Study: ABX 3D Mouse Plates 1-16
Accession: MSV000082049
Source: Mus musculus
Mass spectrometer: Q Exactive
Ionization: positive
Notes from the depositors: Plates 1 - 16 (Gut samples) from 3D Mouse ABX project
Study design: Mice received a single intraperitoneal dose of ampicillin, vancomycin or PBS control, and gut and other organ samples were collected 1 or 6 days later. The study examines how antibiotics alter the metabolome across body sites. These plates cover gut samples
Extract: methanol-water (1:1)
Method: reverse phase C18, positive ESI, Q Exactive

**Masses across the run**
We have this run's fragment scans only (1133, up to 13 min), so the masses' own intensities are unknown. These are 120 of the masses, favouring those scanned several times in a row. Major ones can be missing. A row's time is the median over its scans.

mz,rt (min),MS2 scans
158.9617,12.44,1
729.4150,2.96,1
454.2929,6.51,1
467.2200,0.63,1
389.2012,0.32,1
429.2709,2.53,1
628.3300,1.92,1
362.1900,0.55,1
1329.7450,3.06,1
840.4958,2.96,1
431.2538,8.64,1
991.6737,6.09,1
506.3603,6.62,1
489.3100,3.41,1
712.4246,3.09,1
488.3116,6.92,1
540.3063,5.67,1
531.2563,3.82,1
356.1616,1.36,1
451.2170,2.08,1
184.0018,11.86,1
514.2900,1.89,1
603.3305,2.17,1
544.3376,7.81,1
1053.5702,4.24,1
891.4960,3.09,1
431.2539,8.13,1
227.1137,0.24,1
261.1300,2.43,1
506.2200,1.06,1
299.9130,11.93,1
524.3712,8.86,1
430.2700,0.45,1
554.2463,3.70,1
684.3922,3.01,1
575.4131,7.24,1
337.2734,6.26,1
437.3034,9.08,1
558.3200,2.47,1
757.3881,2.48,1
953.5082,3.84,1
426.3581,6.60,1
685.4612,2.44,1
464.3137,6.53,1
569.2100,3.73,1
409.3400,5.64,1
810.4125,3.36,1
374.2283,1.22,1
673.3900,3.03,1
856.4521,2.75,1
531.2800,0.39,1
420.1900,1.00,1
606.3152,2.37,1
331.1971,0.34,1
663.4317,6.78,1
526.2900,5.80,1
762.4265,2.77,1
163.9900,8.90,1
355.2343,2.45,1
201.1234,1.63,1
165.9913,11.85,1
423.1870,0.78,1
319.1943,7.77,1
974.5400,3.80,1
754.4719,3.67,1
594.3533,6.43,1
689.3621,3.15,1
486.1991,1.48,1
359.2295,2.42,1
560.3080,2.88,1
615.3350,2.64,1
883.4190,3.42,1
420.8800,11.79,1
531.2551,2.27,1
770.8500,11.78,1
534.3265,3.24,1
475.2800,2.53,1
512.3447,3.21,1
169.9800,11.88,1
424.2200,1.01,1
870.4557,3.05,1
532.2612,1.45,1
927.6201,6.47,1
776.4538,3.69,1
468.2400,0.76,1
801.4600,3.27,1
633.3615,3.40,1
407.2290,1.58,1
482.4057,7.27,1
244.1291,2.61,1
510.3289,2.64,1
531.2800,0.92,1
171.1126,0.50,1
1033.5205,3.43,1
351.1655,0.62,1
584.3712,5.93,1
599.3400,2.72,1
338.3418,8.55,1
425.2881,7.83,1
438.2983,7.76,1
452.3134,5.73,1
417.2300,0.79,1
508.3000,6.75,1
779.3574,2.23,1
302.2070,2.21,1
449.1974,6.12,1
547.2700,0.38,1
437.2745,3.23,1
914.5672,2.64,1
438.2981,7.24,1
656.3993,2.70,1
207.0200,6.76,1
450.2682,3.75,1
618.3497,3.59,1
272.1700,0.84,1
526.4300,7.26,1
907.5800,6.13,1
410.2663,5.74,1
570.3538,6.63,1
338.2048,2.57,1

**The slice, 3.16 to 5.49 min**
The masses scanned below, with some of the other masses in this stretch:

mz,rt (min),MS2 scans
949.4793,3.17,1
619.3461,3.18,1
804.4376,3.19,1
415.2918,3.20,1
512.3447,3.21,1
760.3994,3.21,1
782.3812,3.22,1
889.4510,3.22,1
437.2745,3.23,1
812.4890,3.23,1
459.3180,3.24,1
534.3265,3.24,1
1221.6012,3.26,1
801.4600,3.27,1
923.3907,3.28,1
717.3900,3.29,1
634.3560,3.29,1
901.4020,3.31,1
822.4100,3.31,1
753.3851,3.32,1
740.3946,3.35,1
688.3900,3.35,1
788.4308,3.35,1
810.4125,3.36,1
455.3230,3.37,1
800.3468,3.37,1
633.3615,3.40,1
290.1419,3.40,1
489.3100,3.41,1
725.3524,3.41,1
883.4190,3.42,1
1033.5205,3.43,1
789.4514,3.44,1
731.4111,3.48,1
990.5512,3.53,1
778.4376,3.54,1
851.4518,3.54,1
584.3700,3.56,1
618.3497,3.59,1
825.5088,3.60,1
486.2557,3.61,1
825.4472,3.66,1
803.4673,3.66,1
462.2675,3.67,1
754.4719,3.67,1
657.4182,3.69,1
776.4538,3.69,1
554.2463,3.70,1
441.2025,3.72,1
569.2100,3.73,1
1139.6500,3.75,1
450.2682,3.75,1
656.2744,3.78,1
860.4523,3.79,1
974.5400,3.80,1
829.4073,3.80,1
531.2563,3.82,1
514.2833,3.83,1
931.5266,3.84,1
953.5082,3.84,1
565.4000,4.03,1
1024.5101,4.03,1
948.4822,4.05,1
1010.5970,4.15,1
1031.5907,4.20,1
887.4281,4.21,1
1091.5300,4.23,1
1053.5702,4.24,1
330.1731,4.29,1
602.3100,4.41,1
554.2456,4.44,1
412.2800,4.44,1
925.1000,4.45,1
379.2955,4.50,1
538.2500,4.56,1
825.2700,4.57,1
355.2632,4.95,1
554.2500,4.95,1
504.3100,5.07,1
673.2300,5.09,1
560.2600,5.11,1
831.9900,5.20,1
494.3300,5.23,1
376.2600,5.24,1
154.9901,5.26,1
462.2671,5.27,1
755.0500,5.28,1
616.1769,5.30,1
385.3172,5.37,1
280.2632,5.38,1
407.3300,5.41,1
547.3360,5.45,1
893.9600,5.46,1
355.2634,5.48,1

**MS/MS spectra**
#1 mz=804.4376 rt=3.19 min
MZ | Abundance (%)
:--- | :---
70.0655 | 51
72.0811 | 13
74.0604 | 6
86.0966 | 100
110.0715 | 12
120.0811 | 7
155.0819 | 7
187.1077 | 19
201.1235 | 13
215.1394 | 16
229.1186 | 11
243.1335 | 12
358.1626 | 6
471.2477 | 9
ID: Small ions: 155.0819 C7H11N2O2+, 120.0811 C8H10N+, 110.0715 C5H8N3+, 86.0966 C5H12N+, 74.0604 C3H8NO+, 72.0811 C4H10N+, 70.0655 C4H8N+. Possible markers: 86.0966 (leucine or isoleucine immonium), 70.0655 (proline immonium). No formula scored well. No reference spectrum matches.

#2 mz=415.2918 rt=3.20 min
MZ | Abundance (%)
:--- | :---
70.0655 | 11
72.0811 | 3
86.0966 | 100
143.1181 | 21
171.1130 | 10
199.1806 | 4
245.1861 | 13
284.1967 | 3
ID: [M+H]+ of C20H38N4O5; a weak lead is CC(C)CC(NC(=O)C(CC(C)C)NC(=O)C(NC(=O)C(C)N)C(C)C)C(=O)O or something close to it.
Peak formulas, by exact mass:
- 70.0655 C4H8N+
- 86.0966 C5H12N+
- 143.1181 C7H15N2O+
- 171.1130 C8H15N2O2+
- 245.1861 C12H25N2O3+

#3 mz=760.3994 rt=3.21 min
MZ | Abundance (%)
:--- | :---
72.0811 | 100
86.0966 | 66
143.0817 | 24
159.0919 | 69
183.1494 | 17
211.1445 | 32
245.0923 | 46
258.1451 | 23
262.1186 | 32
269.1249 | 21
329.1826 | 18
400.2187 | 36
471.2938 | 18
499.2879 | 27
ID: C35H54N9O10+; most likely C35H53N9O10 as [M+H]+. No structure assigned.
Peak formulas, by exact mass:
- 72.0811 C4H10N+
- 86.0966 C5H12N+
- 143.0817 C6H11N2O2+
- 159.0919 C10H11N2+
- 183.1494 C10H19N2O+
- 211.1445 C11H19N2O2+
- 245.0923 C13H13N2O3+
- 258.1451 C11H20N3O4+
- 262.1186 C13H16N3O3+
- 269.1249 C11H17N4O4+
- 499.2879 C22H39N6O7+

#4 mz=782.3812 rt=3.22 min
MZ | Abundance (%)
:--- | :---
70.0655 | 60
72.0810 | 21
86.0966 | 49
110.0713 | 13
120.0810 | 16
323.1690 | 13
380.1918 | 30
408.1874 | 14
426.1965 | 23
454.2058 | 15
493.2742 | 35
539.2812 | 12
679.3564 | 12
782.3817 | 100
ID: Elutes with scan 3, and the two masses fit one molecule, C35H53N9O10, as [M+H]+ there and [M+Na]+ here. So this ion is probably C35H53N9NaO10+.
Peak formulas, by exact mass:
- 70.0655 C4H8N+
- 72.0810 C4H10N+
- 86.0966 C5H12N+
- 110.0713 C5H8N3+
- 120.0810 C8H10N+
- 782.3817 C35H53N9NaO10+ (precursor)

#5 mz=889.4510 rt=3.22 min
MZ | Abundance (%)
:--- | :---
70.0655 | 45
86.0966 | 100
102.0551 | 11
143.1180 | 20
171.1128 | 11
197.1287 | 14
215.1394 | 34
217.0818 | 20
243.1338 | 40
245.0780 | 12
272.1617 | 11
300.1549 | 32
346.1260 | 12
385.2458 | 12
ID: C38H65N8O16+; most likely C38H64N8O16 as [M+H]+. No structure assigned.
Peak formulas, by exact mass:
- 70.0655 C4H8N+
- 86.0966 C5H12N+
- 102.0551 C4H8NO2+
- 143.1180 C7H15N2O+
- 171.1128 C8H15N2O2+
- 197.1287 C10H17N2O2+
- 215.1394 C10H19N2O3+
- 217.0818 C8H13N2O5+
- 243.1338 C11H19N2O4+
- 300.1549 C13H22N3O5+

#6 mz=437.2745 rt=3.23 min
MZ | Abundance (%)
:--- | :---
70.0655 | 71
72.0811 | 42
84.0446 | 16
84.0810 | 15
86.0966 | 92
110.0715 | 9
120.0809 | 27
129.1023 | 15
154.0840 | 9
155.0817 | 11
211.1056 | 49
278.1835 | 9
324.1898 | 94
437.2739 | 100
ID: Appears at about the same time as scan 2, and together they fit one molecule, C20H38N4O5, as [M+H]+ there and [M+Na]+ here. The ion is then C20H38N4NaO5+.
Peak formulas, by exact mass:
- 70.0655 C4H8N+
- 72.0811 C4H10N+
- 84.0446 C4H6NO+
- 84.0810 C5H10N+
- 86.0966 C5H12N+
- 110.0715 C5H8N3+
- 120.0809 C8H10N+
- 154.0840 C6H13NNaO2+
- 155.0817 C7H11N2O2+
- 211.1056 C8H16N2NaO3+
- 278.1835 C13H25N3NaO2+
- 324.1898 C14H27N3NaO4+
- 437.2739 C20H38N4NaO5+ (precursor)

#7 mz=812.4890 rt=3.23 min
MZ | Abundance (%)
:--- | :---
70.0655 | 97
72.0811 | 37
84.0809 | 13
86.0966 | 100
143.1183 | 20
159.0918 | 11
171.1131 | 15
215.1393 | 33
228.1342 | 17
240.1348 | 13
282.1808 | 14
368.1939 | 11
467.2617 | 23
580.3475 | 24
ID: Small ions: 171.1131 C8H15N2O2+, 159.0918 C10H11N2+, 143.1183 C7H15N2O+, 86.0966 C5H12N+, 84.0809 C5H10N+, 72.0811 C4H10N+, 70.0655 C4H8N+. Possible markers: 86.0966 (leucine or isoleucine immonium), 70.0655 (proline immonium). No formula scored well. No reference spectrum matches.

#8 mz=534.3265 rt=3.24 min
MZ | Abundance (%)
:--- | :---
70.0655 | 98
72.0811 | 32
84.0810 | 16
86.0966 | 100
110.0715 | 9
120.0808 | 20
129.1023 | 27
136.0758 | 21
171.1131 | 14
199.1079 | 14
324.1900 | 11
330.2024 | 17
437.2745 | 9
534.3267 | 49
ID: C25H45N5NaO6+; most likely C25H45N5O6 as [M+Na]+. No structure assigned. This ion alone may not settle the call.
Peak formulas, by exact mass:
- 70.0655 C4H8N+
- 72.0811 C4H10N+
- 84.0810 C5H10N+
- 86.0966 C5H12N+
- 110.0715 C5H8N3+
- 120.0808 C8H10N+
- 136.0758 C8H10NO+
- 171.1131 C8H15N2O2+
- 199.1079 C9H15N2O3+
- 324.1900 C14H27N3NaO4+
- 330.2024 C15H28N3O5+
- 437.2745 C20H38N4NaO5+ loss of C5H7NO
- 534.3267 C25H45N5NaO6+ (precursor)

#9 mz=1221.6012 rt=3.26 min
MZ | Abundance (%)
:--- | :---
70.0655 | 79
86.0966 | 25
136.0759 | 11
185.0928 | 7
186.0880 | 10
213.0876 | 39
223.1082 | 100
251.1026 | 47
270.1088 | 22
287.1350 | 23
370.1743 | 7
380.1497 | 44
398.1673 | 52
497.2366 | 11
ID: Small ions: 136.0759 C8H10NO+, 86.0966 C5H12N+, 70.0655 C4H8N+. Possible markers: 86.0966 (leucine or isoleucine immonium), 70.0655 (proline immonium). No formula scored well. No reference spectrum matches.

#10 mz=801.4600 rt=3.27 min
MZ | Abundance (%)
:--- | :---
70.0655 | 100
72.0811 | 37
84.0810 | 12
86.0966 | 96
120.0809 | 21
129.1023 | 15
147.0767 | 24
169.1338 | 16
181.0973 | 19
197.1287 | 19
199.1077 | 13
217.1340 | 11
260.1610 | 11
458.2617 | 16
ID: Small ions: 169.1338 C9H17N2O+, 147.0767 C5H11N2O3+, 120.0809 C8H10N+, 86.0966 C5H12N+, 84.0810 C5H10N+, 72.0811 C4H10N+, 70.0655 C4H8N+. Possible markers: 120.0809 (phenylalanine immonium), 86.0966 (leucine or isoleucine immonium), 70.0655 (proline immonium). No formula scored well. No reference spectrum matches.

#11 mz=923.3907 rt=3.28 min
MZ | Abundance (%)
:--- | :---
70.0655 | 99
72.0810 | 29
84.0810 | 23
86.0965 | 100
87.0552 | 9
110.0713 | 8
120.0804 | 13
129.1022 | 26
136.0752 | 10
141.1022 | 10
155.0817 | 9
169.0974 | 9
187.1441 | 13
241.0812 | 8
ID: Small ions: 169.0974 C8H13N2O2+, 155.0817 C7H11N2O2+, 141.1022 C7H13N2O+, 120.0804 C8H10N+, 110.0713 C5H8N3+, 87.0552 C3H7N2O+, 86.0965 C5H12N+, 84.0810 C5H10N+, 72.0810 C4H10N+, 70.0655 C4H8N+. Possible markers: 86.0965 (leucine or isoleucine immonium), 84.0810 (lysine or pipecolate immonium), 70.0655 (proline immonium). No formula scored well. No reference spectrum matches.

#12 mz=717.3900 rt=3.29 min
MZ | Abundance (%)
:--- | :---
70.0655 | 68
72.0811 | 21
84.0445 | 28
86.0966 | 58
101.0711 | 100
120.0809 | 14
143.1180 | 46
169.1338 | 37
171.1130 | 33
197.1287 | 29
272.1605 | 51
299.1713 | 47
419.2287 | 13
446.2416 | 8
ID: C34H53N8O9+; most likely C34H52N8O9 as [M+H]+. No structure assigned.
Peak formulas, by exact mass:
- 70.0655 C4H8N+
- 72.0811 C4H10N+
- 84.0445 C4H6NO+
- 86.0966 C5H12N+
- 101.0711 C4H9N2O+
- 120.0809 C8H10N+
- 143.1180 C7H15N2O+
- 169.1338 C9H17N2O+
- 171.1130 C8H15N2O2+
- 197.1287 C10H17N2O2+
- 272.1605 C12H22N3O4+

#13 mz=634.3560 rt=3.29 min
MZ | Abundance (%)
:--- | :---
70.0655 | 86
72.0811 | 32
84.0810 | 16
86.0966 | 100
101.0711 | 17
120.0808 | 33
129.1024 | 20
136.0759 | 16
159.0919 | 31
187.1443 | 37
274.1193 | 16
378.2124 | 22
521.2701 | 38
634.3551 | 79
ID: Small ions: 159.0919 C10H11N2+, 136.0759 C8H10NO+, 120.0808 C8H10N+, 101.0711 C4H9N2O+, 86.0966 C5H12N+, 84.0810 C5H10N+, 72.0811 C4H10N+, 70.0655 C4H8N+. Possible markers: 159.0919 (tryptophan immonium), 136.0759 (tyrosine immonium), 120.0808 (phenylalanine immonium). Ranked ion formulas (unconfirmed): C29H52N3O12+ 0.22; C30H56N3O7S2+ 0.14. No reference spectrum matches.

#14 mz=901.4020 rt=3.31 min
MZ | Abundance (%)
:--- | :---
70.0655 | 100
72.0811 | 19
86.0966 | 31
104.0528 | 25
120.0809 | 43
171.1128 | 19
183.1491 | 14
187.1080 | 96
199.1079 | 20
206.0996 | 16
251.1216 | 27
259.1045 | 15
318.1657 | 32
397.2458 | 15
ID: Small ions: 171.1128 C8H15N2O2+, 120.0809 C8H10N+, 86.0966 C5H12N+, 72.0811 C4H10N+, 70.0655 C4H8N+. Possible markers: 120.0809 (phenylalanine immonium), 86.0966 (leucine or isoleucine immonium), 70.0655 (proline immonium). No formula scored well. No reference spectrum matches.

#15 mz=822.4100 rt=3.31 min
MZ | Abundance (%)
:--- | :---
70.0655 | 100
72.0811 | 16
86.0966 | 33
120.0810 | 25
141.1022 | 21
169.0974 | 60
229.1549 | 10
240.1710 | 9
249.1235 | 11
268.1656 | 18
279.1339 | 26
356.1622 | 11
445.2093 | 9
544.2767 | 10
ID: Small ions: 169.0974 C8H13N2O2+, 141.1022 C7H13N2O+, 120.0810 C8H10N+, 86.0966 C5H12N+, 72.0811 C4H10N+, 70.0655 C4H8N+. Possible markers: 120.0810 (phenylalanine immonium), 86.0966 (leucine or isoleucine immonium), 70.0655 (proline immonium). No formula scored well. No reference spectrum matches.

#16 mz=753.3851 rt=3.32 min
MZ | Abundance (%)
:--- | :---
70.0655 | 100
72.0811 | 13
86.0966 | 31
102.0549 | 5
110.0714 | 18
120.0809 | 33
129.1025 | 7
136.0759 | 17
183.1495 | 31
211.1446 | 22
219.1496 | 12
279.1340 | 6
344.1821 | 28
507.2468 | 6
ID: C38H53N6O10+; most likely C38H52N6O10 as [M+H]+. No structure assigned.
Peak formulas, by exact mass:
- 70.0655 C4H8N+
- 72.0811 C4H10N+
- 86.0966 C5H12N+
- 102.0549 C4H8NO2+
- 110.0714 C5H8N3+
- 120.0809 C8H10N+
- 136.0759 C8H10NO+
- 183.1495 C10H19N2O+
- 211.1446 C11H19N2O2+
- 219.1496 C13H19N2O+
- 279.1340 C14H19N2O4+
- 344.1821 C15H26N3O6+

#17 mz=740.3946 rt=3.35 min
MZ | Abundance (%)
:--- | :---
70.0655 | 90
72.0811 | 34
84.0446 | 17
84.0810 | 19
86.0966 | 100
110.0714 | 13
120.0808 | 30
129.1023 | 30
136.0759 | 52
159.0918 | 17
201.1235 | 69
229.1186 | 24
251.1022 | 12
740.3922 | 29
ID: Best ion formula, uncertain: C35H55N7NaO9+. This ion alone may not settle the call.
Peak formulas, by exact mass:
- 70.0655 C4H8N+
- 72.0811 C4H10N+
- 84.0446 C4H6NO+
- 84.0810 C5H10N+
- 86.0966 C5H12N+
- 110.0714 C5H8N3+
- 120.0808 C8H10N+
- 136.0759 C8H10NO+
- 159.0918 C10H11N2+
- 201.1235 C9H17N2O3+
- 229.1186 C10H17N2O4+
- 740.3922 C35H55N7NaO9+ (precursor)

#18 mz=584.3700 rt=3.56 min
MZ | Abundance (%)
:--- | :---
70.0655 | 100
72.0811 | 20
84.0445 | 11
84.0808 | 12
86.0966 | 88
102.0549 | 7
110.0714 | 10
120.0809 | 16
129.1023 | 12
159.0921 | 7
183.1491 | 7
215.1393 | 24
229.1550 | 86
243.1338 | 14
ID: Small ions: 159.0921 C10H11N2+, 120.0809 C8H10N+, 110.0714 C5H8N3+, 102.0549 C4H8NO2+, 86.0966 C5H12N+, 84.0808 C5H10N+, 84.0445 C4H6NO+, 72.0811 C4H10N+, 70.0655 C4H8N+. Possible markers: 120.0809 (phenylalanine immonium), 86.0966 (leucine or isoleucine immonium), 70.0655 (proline immonium). Ranked ion formulas (unconfirmed): C33H50N3O6+ 0.39. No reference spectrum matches.

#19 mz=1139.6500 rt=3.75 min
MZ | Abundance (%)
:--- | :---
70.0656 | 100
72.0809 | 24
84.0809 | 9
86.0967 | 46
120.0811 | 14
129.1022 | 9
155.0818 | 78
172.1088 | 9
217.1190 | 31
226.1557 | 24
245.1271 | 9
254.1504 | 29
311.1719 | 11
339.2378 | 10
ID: Small ions: 155.0818 C7H11N2O2+, 120.0811 C8H10N+, 86.0967 C5H12N+, 84.0809 C5H10N+, 72.0809 C4H10N+, 70.0656 C4H8N+. Possible markers: 86.0967 (leucine or isoleucine immonium), 70.0656 (proline immonium). No formula scored well. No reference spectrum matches.

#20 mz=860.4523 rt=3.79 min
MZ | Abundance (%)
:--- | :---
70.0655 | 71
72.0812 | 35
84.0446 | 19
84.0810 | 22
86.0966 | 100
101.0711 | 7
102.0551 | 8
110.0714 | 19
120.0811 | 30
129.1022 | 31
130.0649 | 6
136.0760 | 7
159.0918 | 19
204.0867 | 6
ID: Best ion formula, uncertain: C45H62N7O10+. This ion alone may not settle the call.
Peak formulas, by exact mass:
- 70.0655 C4H8N+
- 72.0812 C4H10N+
- 84.0446 C4H6NO+
- 84.0810 C5H10N+
- 86.0966 C5H12N+
- 101.0711 C4H9N2O+
- 102.0551 C4H8NO2+
- 110.0714 C5H8N3+
- 120.0811 C8H10N+
- 130.0649 C9H8N+
- 136.0760 C8H10NO+
- 159.0918 C10H11N2+
- 204.0867 C8H14NO5+

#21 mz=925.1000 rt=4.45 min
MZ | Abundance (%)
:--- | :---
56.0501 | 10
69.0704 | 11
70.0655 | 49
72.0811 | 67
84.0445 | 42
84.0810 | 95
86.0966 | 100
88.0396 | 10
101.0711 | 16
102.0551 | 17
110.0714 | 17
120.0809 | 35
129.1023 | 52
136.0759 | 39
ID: Small ions: 136.0759 C8H10NO+, 120.0809 C8H10N+, 110.0714 C5H8N3+, 102.0551 C4H8NO2+, 101.0711 C4H9N2O+, 88.0396 C3H6NO2+, 86.0966 C5H12N+, 84.0810 C5H10N+, 84.0445 C4H6NO+, 72.0811 C4H10N+, 70.0655 C4H8N+, 69.0704 C5H9+, 56.0501 C3H6N+. Possible markers: 136.0759 (tyrosine immonium), 120.0809 (phenylalanine immonium), 110.0714 (histidine immonium). No formula scored well. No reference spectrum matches.

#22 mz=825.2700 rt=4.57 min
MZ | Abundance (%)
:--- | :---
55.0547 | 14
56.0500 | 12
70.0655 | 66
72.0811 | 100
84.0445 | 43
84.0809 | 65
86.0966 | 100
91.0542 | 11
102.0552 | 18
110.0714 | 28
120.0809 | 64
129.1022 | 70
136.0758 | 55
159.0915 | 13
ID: Small ions: 159.0915 C10H11N2+, 136.0758 C8H10NO+, 120.0809 C8H10N+, 110.0714 C5H8N3+, 102.0552 C4H8NO2+, 91.0542 C7H7+, 86.0966 C5H12N+, 84.0809 C5H10N+, 84.0445 C4H6NO+, 72.0811 C4H10N+, 70.0655 C4H8N+, 56.0500 C3H6N+, 55.0547 C4H7+. Possible markers: 136.0758 (tyrosine immonium), 120.0809 (phenylalanine immonium), 110.0714 (histidine immonium). No formula scored well. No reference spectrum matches.

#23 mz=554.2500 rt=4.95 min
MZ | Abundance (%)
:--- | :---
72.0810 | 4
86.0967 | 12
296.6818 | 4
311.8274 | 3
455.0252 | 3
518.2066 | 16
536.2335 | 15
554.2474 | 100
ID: Small ions: 86.0967 C5H12N+, 72.0810 C4H10N+. Possible markers: 86.0967 (leucine or isoleucine immonium). No formula scored well. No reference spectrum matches.

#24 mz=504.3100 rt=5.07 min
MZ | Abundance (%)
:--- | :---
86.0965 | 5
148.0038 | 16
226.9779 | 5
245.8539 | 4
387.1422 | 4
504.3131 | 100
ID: C27H47NNaO4S+; most likely C27H47NO4S as [M+Na]+. No structure assigned. This ion alone may not settle the call.
Peak formulas, by exact mass:
- 86.0965 C5H12N+
- 504.3131 C27H47NNaO4S+ (precursor)

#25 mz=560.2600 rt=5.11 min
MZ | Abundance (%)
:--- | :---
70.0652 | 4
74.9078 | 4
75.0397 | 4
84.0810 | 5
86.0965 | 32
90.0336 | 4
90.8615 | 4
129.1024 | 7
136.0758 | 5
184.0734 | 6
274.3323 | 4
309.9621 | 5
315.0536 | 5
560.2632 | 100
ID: Small ions: 136.0758 C8H10NO+, 90.0336 C6H4N+, 86.0965 C5H12N+, 84.0810 C5H10N+, 70.0652 C4H8N+. Possible markers: 136.0758 (tyrosine immonium). Ranked ion formulas (unconfirmed): C28H38N3O9+ 0.16. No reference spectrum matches.

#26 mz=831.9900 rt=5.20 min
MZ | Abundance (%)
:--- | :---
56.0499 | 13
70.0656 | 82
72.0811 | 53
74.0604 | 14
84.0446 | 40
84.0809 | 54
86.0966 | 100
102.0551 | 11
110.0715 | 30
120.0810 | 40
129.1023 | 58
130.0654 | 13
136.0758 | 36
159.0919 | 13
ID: Small ions: 159.0919 C10H11N2+, 136.0758 C8H10NO+, 130.0654 C9H8N+, 120.0810 C8H10N+, 110.0715 C5H8N3+, 102.0551 C4H8NO2+, 86.0966 C5H12N+, 84.0809 C5H10N+, 84.0446 C4H6NO+, 74.0604 C3H8NO+, 72.0811 C4H10N+, 70.0656 C4H8N+, 56.0499 C3H6N+. Possible markers: 136.0758 (tyrosine immonium), 120.0810 (phenylalanine immonium), 110.0715 (histidine immonium). No formula scored well. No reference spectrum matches.

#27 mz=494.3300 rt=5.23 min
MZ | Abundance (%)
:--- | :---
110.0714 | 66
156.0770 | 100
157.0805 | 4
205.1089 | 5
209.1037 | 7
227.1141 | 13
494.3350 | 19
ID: Small ions: 156.0770 C6H10N3O2+, 110.0714 C5H8N3+. Possible markers: 110.0714 (histidine immonium). No formula scored well. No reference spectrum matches.

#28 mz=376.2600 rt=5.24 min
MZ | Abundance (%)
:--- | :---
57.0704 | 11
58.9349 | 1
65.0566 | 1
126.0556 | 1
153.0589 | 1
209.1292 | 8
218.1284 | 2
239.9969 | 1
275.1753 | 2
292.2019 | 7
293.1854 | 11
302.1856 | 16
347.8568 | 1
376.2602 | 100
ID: Likely CC(C)(C)C(=O)Nc1cc(NC(=O)C(C)(C)C)cc(NC(=O)C(C)(C)C)c1 (C21H33N3O3, [M+H]+).
Structure candidates for C21H33N3O3 [M+H]+, most likely first:
- 0.75 CC(C)(C)C(=O)Nc1cc(NC(=O)C(C)(C)C)cc(NC(=O)C(C)(C)C)c1
- 0.25 something else
Peak formulas, by exact mass:
- 57.0704 C4H9+ (piece *C(C)(C)C)
- 126.0556 C6H8NO2+
- 209.1292 C11H17N2O2+
- 218.1284 C12H16N3O+
- 275.1753 C16H23N2O2+ (piece *c1cc(NC(=O)C(C)(C)C)cc(NC(=O)C(C)(C)C)c1)
- 292.2019 C16H26N3O2+ (piece *Nc1cc(NC(=O)C(C)(C)C)cc(NC(=O)C(C)(C)C)c1)
- 293.1854 C16H25N2O3+ loss of C5H9N
- 302.1856 C17H24N3O2+ loss of C4H10O
- 376.2602 C21H34N3O3+ (precursor)

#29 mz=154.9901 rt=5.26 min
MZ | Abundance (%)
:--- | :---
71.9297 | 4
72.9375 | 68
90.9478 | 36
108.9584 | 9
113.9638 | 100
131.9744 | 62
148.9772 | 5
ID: Reads as inorganic or metal-containing ion.

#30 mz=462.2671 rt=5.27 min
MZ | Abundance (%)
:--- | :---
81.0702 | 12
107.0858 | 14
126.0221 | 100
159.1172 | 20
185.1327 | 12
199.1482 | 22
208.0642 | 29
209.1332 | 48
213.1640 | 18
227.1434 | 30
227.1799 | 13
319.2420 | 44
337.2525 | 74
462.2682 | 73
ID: Best ion formula, uncertain: C26H40NO4S+.
Peak formulas, by exact mass:
- 81.0702 C6H9+
- 107.0858 C8H11+
- 126.0221 C2H8NO3S+
- 159.1172 C12H15+
- 185.1327 C14H17+
- 199.1482 C15H19+
- 208.0642 C7H14NO4S+
- 209.1332 C16H17+
- 213.1640 C16H21+
- 227.1434 C16H19O+
- 227.1799 C17H23+
- 319.2420 C24H31+
- 337.2525 C24H33O+
- 462.2682 C26H40NO4S+ (precursor)

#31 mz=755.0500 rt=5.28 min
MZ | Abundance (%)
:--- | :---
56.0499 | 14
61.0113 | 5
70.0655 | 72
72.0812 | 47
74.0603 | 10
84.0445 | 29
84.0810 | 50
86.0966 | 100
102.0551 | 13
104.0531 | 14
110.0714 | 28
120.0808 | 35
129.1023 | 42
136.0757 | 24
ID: Small ions: 136.0757 C8H10NO+, 120.0808 C8H10N+, 110.0714 C5H8N3+, 102.0551 C4H8NO2+, 86.0966 C5H12N+, 84.0810 C5H10N+, 84.0445 C4H6NO+, 74.0603 C3H8NO+, 72.0812 C4H10N+, 70.0655 C4H8N+, 56.0499 C3H6N+. Possible markers: 136.0757 (tyrosine immonium), 120.0808 (phenylalanine immonium), 110.0714 (histidine immonium). No formula scored well. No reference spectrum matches.

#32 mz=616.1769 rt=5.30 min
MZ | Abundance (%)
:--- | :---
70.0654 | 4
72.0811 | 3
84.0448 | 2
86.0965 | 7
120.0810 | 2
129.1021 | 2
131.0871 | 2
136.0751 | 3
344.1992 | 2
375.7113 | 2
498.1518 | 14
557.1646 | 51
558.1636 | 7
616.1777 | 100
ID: Small ions: 86.0965 C5H12N+, 72.0811 C4H10N+, 70.0654 C4H8N+. Ranked ion formulas (unconfirmed): C28H30N3O13+ 0.29. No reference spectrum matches.

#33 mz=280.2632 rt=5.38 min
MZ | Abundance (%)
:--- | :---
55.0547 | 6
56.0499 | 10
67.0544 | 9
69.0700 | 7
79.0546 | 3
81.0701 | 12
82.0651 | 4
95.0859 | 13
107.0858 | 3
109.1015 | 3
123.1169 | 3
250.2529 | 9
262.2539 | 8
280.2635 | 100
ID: A weak lead: SPB 18:2;O2, C18H35NO2, [M+H-H2O]+.
Peak formulas, by exact mass:
- 55.0547 C4H7+
- 56.0499 C3H6N+
- 67.0544 C5H7+
- 69.0700 C5H9+
- 79.0546 C6H7+
- 81.0701 C6H9+
- 82.0651 C5H8N+
- 95.0859 C7H11+
- 107.0858 C8H11+
- 109.1015 C8H13+
- 123.1169 C9H15+
- 250.2529 C17H32N+ loss of CH2O
- 262.2539 C18H32N+ loss of H2O
- 280.2635 C18H34NO+ (precursor)

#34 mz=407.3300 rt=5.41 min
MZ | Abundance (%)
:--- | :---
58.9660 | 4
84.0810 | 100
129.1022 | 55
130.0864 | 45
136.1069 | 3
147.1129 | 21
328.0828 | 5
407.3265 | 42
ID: Small ions: 147.1129 C6H15N2O2+, 130.0864 C6H12NO2+, 84.0810 C5H10N+. Possible markers: 84.0810 (lysine or pipecolate immonium). No formula scored well. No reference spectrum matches.

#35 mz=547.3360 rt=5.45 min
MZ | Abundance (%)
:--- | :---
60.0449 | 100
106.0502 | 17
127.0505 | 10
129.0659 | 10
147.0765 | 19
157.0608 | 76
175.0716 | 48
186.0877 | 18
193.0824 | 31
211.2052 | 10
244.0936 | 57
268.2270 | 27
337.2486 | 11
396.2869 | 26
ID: C25H47N4O9+; most likely C25H46N4O9 as [M+H]+. No structure assigned. This scan alone may not settle the call.
Structure candidates for C25H46N4O9 [M+H]+, most likely first:
- 0.11 CCCCCCCCCCCCCC(=O)NCC(=O)NC(CO)C(=O)NC(CO)C(=O)NC(CO)C(=O)O (in silico)
- 0.89 something else
Peak formulas, by exact mass:
- 60.0449 C2H6NO+
- 106.0502 C3H8NO3+
- 127.0505 C5H7N2O2+
- 129.0659 C5H9N2O2+
- 147.0765 C5H11N2O3+
- 157.0608 C6H9N2O3+
- 175.0716 C6H11N2O4+
- 186.0877 C7H12N3O3+
- 193.0824 C6H13N2O5+
- 211.2052 C14H27O+
- 244.0936 C9H14N3O5+
- 268.2270 C16H30NO2+
- 337.2486 C19H33N2O3+
- 396.2869 C21H38N3O4+

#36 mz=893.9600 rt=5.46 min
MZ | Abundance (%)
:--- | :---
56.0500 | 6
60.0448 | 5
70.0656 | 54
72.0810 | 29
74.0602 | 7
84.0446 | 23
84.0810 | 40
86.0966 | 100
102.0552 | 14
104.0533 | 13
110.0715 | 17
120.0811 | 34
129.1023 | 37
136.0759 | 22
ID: Small ions: 136.0759 C8H10NO+, 120.0811 C8H10N+, 110.0715 C5H8N3+, 102.0552 C4H8NO2+, 86.0966 C5H12N+, 84.0810 C5H10N+, 84.0446 C4H6NO+, 74.0602 C3H8NO+, 72.0810 C4H10N+, 70.0656 C4H8N+, 56.0500 C3H6N+. Possible markers: 136.0759 (tyrosine immonium), 120.0811 (phenylalanine immonium), 110.0715 (histidine immonium). No formula scored well. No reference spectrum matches.

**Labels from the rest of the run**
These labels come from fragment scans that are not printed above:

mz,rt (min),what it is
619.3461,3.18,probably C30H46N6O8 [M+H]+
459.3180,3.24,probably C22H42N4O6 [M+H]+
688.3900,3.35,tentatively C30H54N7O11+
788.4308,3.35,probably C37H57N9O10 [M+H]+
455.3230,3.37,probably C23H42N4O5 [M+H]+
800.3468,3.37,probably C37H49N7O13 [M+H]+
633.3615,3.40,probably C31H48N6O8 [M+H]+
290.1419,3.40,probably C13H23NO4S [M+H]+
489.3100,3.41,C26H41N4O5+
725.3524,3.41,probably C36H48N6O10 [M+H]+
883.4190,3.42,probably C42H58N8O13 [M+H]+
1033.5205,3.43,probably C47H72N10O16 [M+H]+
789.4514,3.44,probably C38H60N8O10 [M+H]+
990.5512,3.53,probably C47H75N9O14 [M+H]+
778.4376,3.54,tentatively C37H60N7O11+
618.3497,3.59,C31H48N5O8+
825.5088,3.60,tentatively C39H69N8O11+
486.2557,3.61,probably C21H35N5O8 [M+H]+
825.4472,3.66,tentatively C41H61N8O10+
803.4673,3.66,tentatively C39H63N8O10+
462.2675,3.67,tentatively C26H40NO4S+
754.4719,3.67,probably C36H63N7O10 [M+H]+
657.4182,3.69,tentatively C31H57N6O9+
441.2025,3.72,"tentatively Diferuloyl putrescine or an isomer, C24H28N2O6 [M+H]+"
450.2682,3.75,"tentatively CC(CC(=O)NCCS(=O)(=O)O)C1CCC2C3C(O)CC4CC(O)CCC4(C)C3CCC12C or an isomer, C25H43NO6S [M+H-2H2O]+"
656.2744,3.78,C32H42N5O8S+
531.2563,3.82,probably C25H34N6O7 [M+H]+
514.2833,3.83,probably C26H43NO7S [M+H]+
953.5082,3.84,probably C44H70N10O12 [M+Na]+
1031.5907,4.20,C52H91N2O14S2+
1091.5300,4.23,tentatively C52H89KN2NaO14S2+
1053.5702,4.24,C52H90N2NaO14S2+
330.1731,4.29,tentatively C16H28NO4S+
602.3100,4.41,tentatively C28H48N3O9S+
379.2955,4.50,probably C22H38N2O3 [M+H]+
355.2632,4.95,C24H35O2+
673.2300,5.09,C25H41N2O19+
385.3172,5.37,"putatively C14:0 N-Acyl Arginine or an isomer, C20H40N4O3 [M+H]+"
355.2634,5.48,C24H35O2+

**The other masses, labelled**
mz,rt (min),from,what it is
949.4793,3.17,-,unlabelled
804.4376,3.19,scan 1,unlabelled
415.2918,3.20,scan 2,"tentatively CC(C)CC(NC(=O)C(CC(C)C)NC(=O)C(NC(=O)C(C)N)C(C)C)C(=O)O or an isomer, C20H38N4O5 [M+H]+"
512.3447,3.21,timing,probably [M+H]+ of the molecule that gives 534.3265 (C25H45N5O6)
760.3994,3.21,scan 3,probably C35H53N9O10 [M+H]+
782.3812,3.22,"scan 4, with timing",probably [M+Na]+ of the molecule that gives 760.3994 (C35H53N9O10)
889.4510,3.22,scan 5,probably C38H64N8O16 [M+H]+
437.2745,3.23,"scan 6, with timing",probably [M+Na]+ of the molecule that gives 415.2918 (C20H38N4O5)
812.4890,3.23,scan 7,unlabelled
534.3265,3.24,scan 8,probably C25H45N5O6 [M+Na]+
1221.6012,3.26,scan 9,unlabelled
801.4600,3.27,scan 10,unlabelled
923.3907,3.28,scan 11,unlabelled
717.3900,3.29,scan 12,probably C34H52N8O9 [M+H]+
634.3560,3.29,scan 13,unlabelled
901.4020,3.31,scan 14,unlabelled
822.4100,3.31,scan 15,unlabelled
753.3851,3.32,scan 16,probably C38H52N6O10 [M+H]+
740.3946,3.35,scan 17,tentatively C35H55N7NaO9+
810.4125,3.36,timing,probably [M+Na]+ of the molecule that gives 788.4308 (C37H57N9O10)
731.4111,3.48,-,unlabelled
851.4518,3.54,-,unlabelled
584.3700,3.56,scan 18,unlabelled
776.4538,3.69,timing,probably [M+Na]+ of the molecule that gives 754.4719 (C36H63N7O10)
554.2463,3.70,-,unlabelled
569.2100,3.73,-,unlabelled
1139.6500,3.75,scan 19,unlabelled
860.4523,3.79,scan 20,tentatively C45H62N7O10+
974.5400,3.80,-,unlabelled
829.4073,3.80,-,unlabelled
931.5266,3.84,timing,probably [M+H]+ of the molecule that gives 953.5082 (C44H70N10O12)
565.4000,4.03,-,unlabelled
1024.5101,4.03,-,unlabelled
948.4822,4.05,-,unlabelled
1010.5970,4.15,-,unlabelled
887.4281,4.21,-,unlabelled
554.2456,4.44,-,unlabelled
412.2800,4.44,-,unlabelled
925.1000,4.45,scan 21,unlabelled
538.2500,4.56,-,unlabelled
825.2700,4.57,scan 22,unlabelled
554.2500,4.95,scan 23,unlabelled
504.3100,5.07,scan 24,probably C27H47NO4S [M+Na]+
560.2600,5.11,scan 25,unlabelled
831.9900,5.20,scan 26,unlabelled
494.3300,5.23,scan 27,unlabelled
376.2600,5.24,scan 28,"likely CC(C)(C)C(=O)Nc1cc(NC(=O)C(C)(C)C)cc(NC(=O)C(C)(C)C)c1, C21H33N3O3 [M+H]+, usually a lab contaminant"
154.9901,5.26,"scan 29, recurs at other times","probably an inorganic or metal-containing ion (perhaps background, or a peak's tail)"
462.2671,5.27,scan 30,tentatively C26H40NO4S+
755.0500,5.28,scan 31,unlabelled
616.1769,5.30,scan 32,unlabelled
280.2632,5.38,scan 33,"tentatively SPB 18:2;O2, C18H35NO2 [M+H-H2O]+"
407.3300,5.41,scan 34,unlabelled
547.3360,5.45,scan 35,probably C25H46N4O9 [M+H]+
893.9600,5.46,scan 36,unlabelled

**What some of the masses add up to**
- At 3.20 min, 2 masses probably come from one molecule, tentatively CC(C)CC(NC(=O)C(CC(C)C)NC(=O)C(NC(=O)C(C)N)C(C)C)C(=O)O or an isomer (C20H38N4O5): 415.2918 [M+H]+ and 437.2745 [M+Na]+.
- At 3.21 min, 2 masses probably come from one molecule, C35H53N9O10: 760.3994 [M+H]+ and 782.3812 [M+Na]+.
- At 3.24 min, 2 masses probably come from one molecule, C25H45N5O6: 534.3265 [M+Na]+ and 512.3447 [M+H]+.
- At 3.35 min, 2 masses probably come from one molecule, C37H57N9O10: 788.4308 [M+H]+ and 810.4125 [M+Na]+.
- At 3.67 min, 2 masses probably come from one molecule, C36H63N7O10: 754.4719 [M+H]+ and 776.4538 [M+Na]+.
- At 3.84 min, 2 masses probably come from one molecule, C44H70N10O12: 953.5082 [M+Na]+ and 931.5266 [M+H]+.